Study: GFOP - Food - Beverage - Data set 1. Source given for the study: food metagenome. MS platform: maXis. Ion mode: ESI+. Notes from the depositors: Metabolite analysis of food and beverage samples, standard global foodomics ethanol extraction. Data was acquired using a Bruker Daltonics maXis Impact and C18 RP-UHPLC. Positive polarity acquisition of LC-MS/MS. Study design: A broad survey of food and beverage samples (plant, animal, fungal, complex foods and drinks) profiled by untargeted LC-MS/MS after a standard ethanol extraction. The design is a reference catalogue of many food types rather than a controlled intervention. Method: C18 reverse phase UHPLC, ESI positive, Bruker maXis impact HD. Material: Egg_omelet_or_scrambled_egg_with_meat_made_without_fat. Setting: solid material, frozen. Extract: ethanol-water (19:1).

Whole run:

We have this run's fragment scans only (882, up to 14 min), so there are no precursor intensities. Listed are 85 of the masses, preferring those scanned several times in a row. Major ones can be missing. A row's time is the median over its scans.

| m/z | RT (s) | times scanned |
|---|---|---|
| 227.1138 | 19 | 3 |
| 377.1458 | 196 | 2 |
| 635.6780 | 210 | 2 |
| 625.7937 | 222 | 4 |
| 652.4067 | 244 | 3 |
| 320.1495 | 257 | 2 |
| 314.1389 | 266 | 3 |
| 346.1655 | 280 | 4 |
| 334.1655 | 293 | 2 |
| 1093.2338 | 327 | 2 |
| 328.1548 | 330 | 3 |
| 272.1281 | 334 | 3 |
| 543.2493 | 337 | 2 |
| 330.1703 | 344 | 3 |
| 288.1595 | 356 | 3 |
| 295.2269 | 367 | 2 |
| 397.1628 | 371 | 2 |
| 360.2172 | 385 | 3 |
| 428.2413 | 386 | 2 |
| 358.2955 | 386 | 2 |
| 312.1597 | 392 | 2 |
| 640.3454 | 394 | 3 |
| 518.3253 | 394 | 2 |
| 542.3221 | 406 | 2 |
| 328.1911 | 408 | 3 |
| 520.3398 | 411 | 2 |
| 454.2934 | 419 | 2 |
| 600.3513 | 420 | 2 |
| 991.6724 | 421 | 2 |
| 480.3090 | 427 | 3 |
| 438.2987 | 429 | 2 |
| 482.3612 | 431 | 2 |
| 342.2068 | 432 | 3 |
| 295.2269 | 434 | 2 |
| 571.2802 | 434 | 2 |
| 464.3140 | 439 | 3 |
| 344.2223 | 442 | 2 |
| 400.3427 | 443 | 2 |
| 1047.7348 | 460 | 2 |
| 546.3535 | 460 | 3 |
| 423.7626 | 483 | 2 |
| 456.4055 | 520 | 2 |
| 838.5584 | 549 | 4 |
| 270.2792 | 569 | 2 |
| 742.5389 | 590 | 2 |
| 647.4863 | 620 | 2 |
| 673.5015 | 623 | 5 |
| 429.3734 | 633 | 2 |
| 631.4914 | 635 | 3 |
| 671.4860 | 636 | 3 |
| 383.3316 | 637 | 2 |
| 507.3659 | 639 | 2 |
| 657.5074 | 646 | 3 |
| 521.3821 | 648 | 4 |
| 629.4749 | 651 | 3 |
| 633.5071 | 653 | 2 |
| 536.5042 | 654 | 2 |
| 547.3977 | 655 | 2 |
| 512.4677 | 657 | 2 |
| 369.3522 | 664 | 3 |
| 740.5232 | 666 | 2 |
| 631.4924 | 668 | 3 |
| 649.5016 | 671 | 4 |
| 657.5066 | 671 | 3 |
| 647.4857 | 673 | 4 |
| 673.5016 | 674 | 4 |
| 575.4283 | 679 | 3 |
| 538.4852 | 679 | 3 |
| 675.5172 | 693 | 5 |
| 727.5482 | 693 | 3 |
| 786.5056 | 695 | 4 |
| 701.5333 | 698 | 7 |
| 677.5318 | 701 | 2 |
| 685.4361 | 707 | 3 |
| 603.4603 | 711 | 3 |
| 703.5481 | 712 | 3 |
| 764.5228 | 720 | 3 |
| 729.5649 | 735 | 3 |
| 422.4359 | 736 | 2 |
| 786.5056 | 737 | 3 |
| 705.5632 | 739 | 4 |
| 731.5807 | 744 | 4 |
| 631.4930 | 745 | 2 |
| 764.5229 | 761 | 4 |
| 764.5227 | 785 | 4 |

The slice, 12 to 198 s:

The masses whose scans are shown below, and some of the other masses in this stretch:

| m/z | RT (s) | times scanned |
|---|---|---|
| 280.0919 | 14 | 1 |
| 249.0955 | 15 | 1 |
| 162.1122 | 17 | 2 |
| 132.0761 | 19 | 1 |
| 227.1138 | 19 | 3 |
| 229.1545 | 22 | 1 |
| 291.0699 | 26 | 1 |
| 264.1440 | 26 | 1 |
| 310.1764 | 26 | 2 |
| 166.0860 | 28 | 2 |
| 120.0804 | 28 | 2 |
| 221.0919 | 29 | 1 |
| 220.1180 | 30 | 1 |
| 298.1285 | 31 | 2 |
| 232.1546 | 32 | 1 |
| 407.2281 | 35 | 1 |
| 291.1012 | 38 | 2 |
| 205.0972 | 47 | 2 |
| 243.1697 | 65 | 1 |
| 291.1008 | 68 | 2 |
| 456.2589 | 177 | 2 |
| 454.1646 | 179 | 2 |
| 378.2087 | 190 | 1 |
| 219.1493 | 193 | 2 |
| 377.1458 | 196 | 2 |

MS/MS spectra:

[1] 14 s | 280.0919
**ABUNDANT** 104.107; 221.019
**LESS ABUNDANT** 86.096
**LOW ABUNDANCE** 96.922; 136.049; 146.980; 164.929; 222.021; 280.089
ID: C8H20NO6P, seen as [M+Na]+; assigned to Glycero-3-phosphocholine, C[N+](C)(C)CCOP(=O)([O-])OCC(O)CO. (p = 0.96).
Peak formulas, by exact mass: 280.089: C8H20NNaO6P+ (precursor); 221.019: C5H11NaO6P+ (*CCOP(=O)([O-])OCC(O)CO); 104.107: C5H14NO+ choline; 86.096: C5H12N+
Possible structures for C8H20NO6P [M+Na]+ (probability): Glycero-3-phosphocholine, C[N+](C)(C)CCOP(=O)([O-])OCC(O)CO (0.96); none of these (0.04)

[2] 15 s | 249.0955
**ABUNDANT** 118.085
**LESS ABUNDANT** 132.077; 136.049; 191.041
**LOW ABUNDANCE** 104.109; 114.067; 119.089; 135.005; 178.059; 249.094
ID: [M+Na]+ of C9H14N4O3, probably Carnosine, NCCC(=O)NC(Cc1cnc[nH]1)C(=O)O. Another ion of the same compound would help confirm this. (p = 0.80).
Peak formulas, by exact mass: 249.094: C9H14N4NaO3+ (precursor); 191.041: C7H8N2NaO3+ (C2H6N2 lost); 136.049: C4H7N3NaO+; 135.005: C5H4NaO3+; 132.077: C4H10N3O2+; 118.085: C5H12NO2+; 114.067: C4H8N3O+

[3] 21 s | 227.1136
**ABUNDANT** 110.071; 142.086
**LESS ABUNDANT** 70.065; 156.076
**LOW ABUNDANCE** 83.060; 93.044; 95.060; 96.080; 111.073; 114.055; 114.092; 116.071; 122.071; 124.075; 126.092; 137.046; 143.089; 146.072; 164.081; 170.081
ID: Appears at about the same time as scan 2, and the two masses fit one molecule, C9H14N4O3, as [M+Na]+ there and [M+H]+ here. The ion is then C9H15N4O3+.
Peak formulas, by exact mass: 164.081: C8H10N3O+ (CH5NO2 lost); 156.076: C6H10N3O2+ (C3H5NO lost); 142.086: C7H12NO2+ (C2H3N3O lost); 124.075: C7H10NO+; 122.071: C6H8N3+; 114.055: C5H8NO2+; 110.071: C5H8N3+; 96.080: C6H10N+; 95.060: C5H7N2+; 70.065: C4H8N+

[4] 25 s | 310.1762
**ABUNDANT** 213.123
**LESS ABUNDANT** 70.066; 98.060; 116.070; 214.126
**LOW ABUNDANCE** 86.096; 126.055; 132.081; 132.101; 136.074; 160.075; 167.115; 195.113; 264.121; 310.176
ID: [M+H]+ of C15H23N3O4; probably Pro-Pro-Pro, O=C(O)C1CCCN1C(=O)C1CCCN1C(=O)C1CCCN1 or a near isomer. (p = 0.75).
Peak formulas, by exact mass: 310.176: C15H24N3O4+ (precursor); 213.123: C10H17N2O3+ (C5H7NO lost); 132.101: C6H14NO2+; 132.081: C9H10N+; 126.055: C6H8NO2+; 116.070: C5H10NO2+; 98.060: C5H8NO+; 70.066: C4H8N+

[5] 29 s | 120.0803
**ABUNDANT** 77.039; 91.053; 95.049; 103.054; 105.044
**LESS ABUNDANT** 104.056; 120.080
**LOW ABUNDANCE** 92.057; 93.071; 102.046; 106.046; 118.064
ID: Ion formula C8H10N+; adduct and structure open. This scan alone may not settle the call. (p = 0.92).
Peak formulas, by exact mass: 120.080: C8H10N+ (precursor); 103.054: C8H7+ (NH3 lost); 91.053: C7H7+ (CH3N lost); 77.039: C6H5+ (C2H5N lost)

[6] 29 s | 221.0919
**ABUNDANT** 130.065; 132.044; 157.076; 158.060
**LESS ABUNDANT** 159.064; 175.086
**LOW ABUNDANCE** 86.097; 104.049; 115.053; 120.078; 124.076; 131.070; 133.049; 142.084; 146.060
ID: Ion C11H13N2O3+, likely [M+H]+ of C11H12N2O3; structure open. (p = 0.98).
Peak formulas, by exact mass: 175.086: C10H11N2O+ (CH2O2 lost); 158.060: C10H8NO+ (CH5NO2 lost); 157.076: C10H9N2+ (CH2O2 + H2O lost); 132.044: C8H6NO+ (C3H7NO2 lost); 130.065: C9H8N+ (C2H5NO3 lost); 124.076: C7H10NO+ (C4H3NO2 lost)
Possible structures for C11H12N2O3 [M+H]+ (probability): Oxindolylalanine, NC(CC1C(=O)Nc2ccccc21)C(=O)O (0.39); 2-amino-3-(3-hydroxyindol-3-yl)propanoic acid, NC(CC1(O)C=Nc2ccccc21)C(=O)O (0.05); 2-(3-amino-2-oxo-3,4-dihydro-1H-quinolin-4-yl)acetic acid, NC1C(=O)Nc2ccccc2C1CC(=O)O (0.04); NC1CC2(O)C(O)c3ccccc3N2C1=O (in silico) (0.03); none of these (0.49)

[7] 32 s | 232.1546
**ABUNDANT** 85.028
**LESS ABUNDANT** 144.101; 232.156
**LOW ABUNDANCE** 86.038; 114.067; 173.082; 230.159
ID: Ion formula C11H22NO4+; adduct and structure open. (p = 1.00).
Peak formulas, by exact mass: 232.156: C11H22NO4+ (precursor); 144.101: C7H14NO2+ (C4H8O2 lost); 85.028: C4H5O2+

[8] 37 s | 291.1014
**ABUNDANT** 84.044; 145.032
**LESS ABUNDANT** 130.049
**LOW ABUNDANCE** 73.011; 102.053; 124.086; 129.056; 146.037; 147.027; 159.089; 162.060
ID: Formula C11H18N2O5S, ion [M+H]+. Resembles Glutamyl-S-allylcysteine (C=CCSCC(NC(=O)CCC(N)C(=O)O)C(=O)O) but not peak for peak; possibly an isomer.
Peak formulas, by exact mass: 145.032: C6H9O2S+; 130.049: C5H8NO3+; 84.044: C4H6NO+; 73.011: C3H5S+

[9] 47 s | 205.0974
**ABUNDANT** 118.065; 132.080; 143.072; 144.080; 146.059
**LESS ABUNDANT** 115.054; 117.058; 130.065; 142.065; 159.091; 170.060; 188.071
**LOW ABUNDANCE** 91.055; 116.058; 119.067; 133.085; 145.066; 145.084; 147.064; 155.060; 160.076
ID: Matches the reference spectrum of Tryptophan. Formula C11H12N2O2, ion [M+H]+, structure NC(Cc1c[nH]c2ccccc12)C(=O)O. Regioisomers cannot be ruled out by MS2.
Peak formulas, by exact mass: 188.071: C11H10NO2+ (NH3 lost); 170.060: C11H8NO+ (H2O + NH3 lost); 159.091: C10H11N2+ tryptophan immonium; 146.059: C9H8NO+ (C2H5NO lost); 144.080: C10H10N+ (CH3NO2 lost); 143.072: C10H9N+•; 142.065: C10H8N+ (CH5NO2 lost); 132.080: C9H10N+ (*Cc1c[nH]c2ccccc12); 130.065: C9H8N+ indolylmethyl (quinolinium); 118.065: C8H8N+ (*c1c[nH]c2ccccc12); 115.054: C9H7+ (C2H6N2O2 lost); 91.055: C7H7+

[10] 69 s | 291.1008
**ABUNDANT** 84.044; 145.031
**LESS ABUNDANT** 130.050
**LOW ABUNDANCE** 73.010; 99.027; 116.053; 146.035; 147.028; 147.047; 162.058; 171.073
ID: Tentatively CC=CSCC(NC(=O)CCC(N)C(=O)O)C(=O)O (C11H18N2O5S, [M+H]+). (p = 0.64). Likely class: Carboxylic acids and derivatives.
Peak formulas, by exact mass: 162.058: C6H12NO2S+; 147.047: C6H11O2S+; 147.028: C5H7O5+; 145.031: C6H9O2S+; 130.050: C5H8NO3+; 116.053: C5H10NS+; 99.027: C5H7S+; 84.044: C4H6NO+; 73.010: C3H5S+
Possible structures for C11H18N2O5S [M+H]+ (probability): CC=CSCC(NC(=O)CCC(N)C(=O)O)C(=O)O (0.64); none of these (0.36)

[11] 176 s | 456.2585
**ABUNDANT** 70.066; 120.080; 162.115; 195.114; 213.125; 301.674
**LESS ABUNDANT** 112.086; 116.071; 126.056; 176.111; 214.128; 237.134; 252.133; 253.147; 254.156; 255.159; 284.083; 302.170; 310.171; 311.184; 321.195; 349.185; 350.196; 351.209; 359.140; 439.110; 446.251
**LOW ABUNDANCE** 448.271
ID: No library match. No confident formula. Low-mass fragments fit 120.080 C8H10N+, 112.086 C5H10N3+.

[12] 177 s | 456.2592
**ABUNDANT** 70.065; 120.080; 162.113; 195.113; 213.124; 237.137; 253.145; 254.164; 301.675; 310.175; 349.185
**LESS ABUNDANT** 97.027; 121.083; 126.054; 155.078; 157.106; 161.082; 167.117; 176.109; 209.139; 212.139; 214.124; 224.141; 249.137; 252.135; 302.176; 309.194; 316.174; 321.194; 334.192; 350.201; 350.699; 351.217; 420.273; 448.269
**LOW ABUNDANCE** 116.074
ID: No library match. No confident formula. Low-mass fragments fit 167.117 C9H15N2O+, 161.082 C8H9N4+, 120.080 C8H10N+, 70.065 C4H8N+.

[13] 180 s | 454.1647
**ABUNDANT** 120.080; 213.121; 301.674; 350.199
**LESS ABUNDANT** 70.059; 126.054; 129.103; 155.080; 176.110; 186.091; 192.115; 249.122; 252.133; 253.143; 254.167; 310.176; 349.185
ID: Ion C20H28N3O7S+, likely [M+H]+ of C20H27N3O7S; structure open. This scan alone may not settle the call. (p = 0.76).
Peak formulas, by exact mass: 310.176: C15H24N3O4+; 254.167: C13H24N3S+; 253.143: C14H21O4+; 252.133: C12H18N3O3+; 192.115: C12H16O2+•; 186.091: C12H12NO+; 176.110: C8H18NOS+; 126.054: C6H8NO2+; 120.080: C8H10N+
Possible structures for C20H27N3O7S [M+H]+ (probability): C=CC[S+]([O-])CC(NC(=O)C(Cc1ccccc1)NC(=O)CCC(N)C(=O)O)C(=O)O (in silico) (0.11); none of these (0.89)

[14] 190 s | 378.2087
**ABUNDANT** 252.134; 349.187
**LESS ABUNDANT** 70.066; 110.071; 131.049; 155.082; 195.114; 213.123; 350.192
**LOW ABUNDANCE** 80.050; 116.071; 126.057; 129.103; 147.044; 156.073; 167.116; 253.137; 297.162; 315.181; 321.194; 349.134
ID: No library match. No confident formula. Low-mass fragments fit 116.071 C5H10NO2+, 110.071 C5H8N3+.

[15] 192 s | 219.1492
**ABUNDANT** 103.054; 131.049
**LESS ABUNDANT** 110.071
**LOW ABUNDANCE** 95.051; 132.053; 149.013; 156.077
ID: Ion C13H19N2O+, likely [M+H]+ of C13H18N2O; structure open. (p = 0.98). Likely class: Cinnamic acids and derivatives.
Peak formulas, by exact mass: 131.049: C9H7O+ (C4H12N2 lost); 103.054: C8H7+
Possible structures for C13H18N2O [M+H]+ (probability): Cinnamoyl putrescin, NCCCCNC(=O)C=Cc1ccccc1 (0.16); none of these (0.84)

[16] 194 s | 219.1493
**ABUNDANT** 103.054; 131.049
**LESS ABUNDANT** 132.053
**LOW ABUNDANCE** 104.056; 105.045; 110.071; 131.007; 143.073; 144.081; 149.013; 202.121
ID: Ion C13H19N2O+, likely [M+H]+ of C13H18N2O; structure open. (p = 0.99).
Peak formulas, by exact mass: 131.049: C9H7O+ (C4H12N2 lost); 103.054: C8H7+
Possible structures for C13H18N2O [M+H]+ (probability): Cinnamoyl putrescin, NCCCCNC(=O)C=Cc1ccccc1 (0.16); none of these (0.84)

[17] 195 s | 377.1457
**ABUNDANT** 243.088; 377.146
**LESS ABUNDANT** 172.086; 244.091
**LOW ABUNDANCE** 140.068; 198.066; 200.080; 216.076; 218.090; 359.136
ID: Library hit: Riboflavin; C17H20N4O6; [M+H]+; [nH]1c(=O)nc2n(CC(O)C(O)C(O)CO)c3cc(C)c(C)cc3nc-2c1=O.
Peak formulas, by exact mass: 377.146: C17H21N4O6+ (precursor); 243.088: C12H11N4O2+ (*n1c2nc(=O)[nH]c(=O)c-2nc2cc(C)c(C)cc21); 198.066: C11H8N3O+; 172.086: C10H10N3+

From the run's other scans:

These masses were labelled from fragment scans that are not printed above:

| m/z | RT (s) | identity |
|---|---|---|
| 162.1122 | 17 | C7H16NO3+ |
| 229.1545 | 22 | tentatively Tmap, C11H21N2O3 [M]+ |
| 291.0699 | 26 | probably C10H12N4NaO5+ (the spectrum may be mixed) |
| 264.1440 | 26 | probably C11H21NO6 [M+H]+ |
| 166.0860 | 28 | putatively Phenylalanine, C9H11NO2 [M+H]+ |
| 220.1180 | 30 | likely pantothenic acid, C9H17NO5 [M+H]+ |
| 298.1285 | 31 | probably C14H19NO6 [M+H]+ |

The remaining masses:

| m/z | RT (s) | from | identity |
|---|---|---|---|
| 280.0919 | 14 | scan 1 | Glycero-3-phosphocholine, C8H20NO6P [M+Na]+ |
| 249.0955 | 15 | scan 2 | likely Carnosine, C9H14N4O3 [M+Na]+ |
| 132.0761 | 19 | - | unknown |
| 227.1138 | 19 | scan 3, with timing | probably [M+H]+ of the molecule that gives 249.0955 (likely Carnosine) |
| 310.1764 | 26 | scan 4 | likely Pro-Pro-Pro or an isomer, C15H23N3O4 [M+H]+ |
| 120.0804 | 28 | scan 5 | probably C8H10N+ |
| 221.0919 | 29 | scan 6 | probably C11H12N2O3 [M+H]+ |
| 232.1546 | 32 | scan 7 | C11H22NO4+ |
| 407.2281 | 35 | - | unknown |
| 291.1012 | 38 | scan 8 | tentatively Glutamyl-S-allylcysteine or an isomer, C11H18N2O5S [M+H]+ |
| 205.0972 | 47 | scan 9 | putatively Tryptophan, C11H12N2O2 [M+H]+ |
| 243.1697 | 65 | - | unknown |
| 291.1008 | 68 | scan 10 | tentatively CC=CSCC(NC(=O)CCC(N)C(=O)O)C(=O)O, C11H18N2O5S [M+H]+ |
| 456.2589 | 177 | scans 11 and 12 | unknown |
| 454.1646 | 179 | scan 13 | probably C20H27N3O7S [M+H]+ |
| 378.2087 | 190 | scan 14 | unknown |
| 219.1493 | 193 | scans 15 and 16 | probably C13H18N2O [M+H]+ |
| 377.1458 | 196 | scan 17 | putatively Riboflavin, C17H20N4O6 [M+H]+ |

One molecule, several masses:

- At 15 s, 2 masses probably come from one molecule, likely Carnosine (C9H14N4O3): 249.0955 [M+Na]+ and 227.1138 [M+H]+.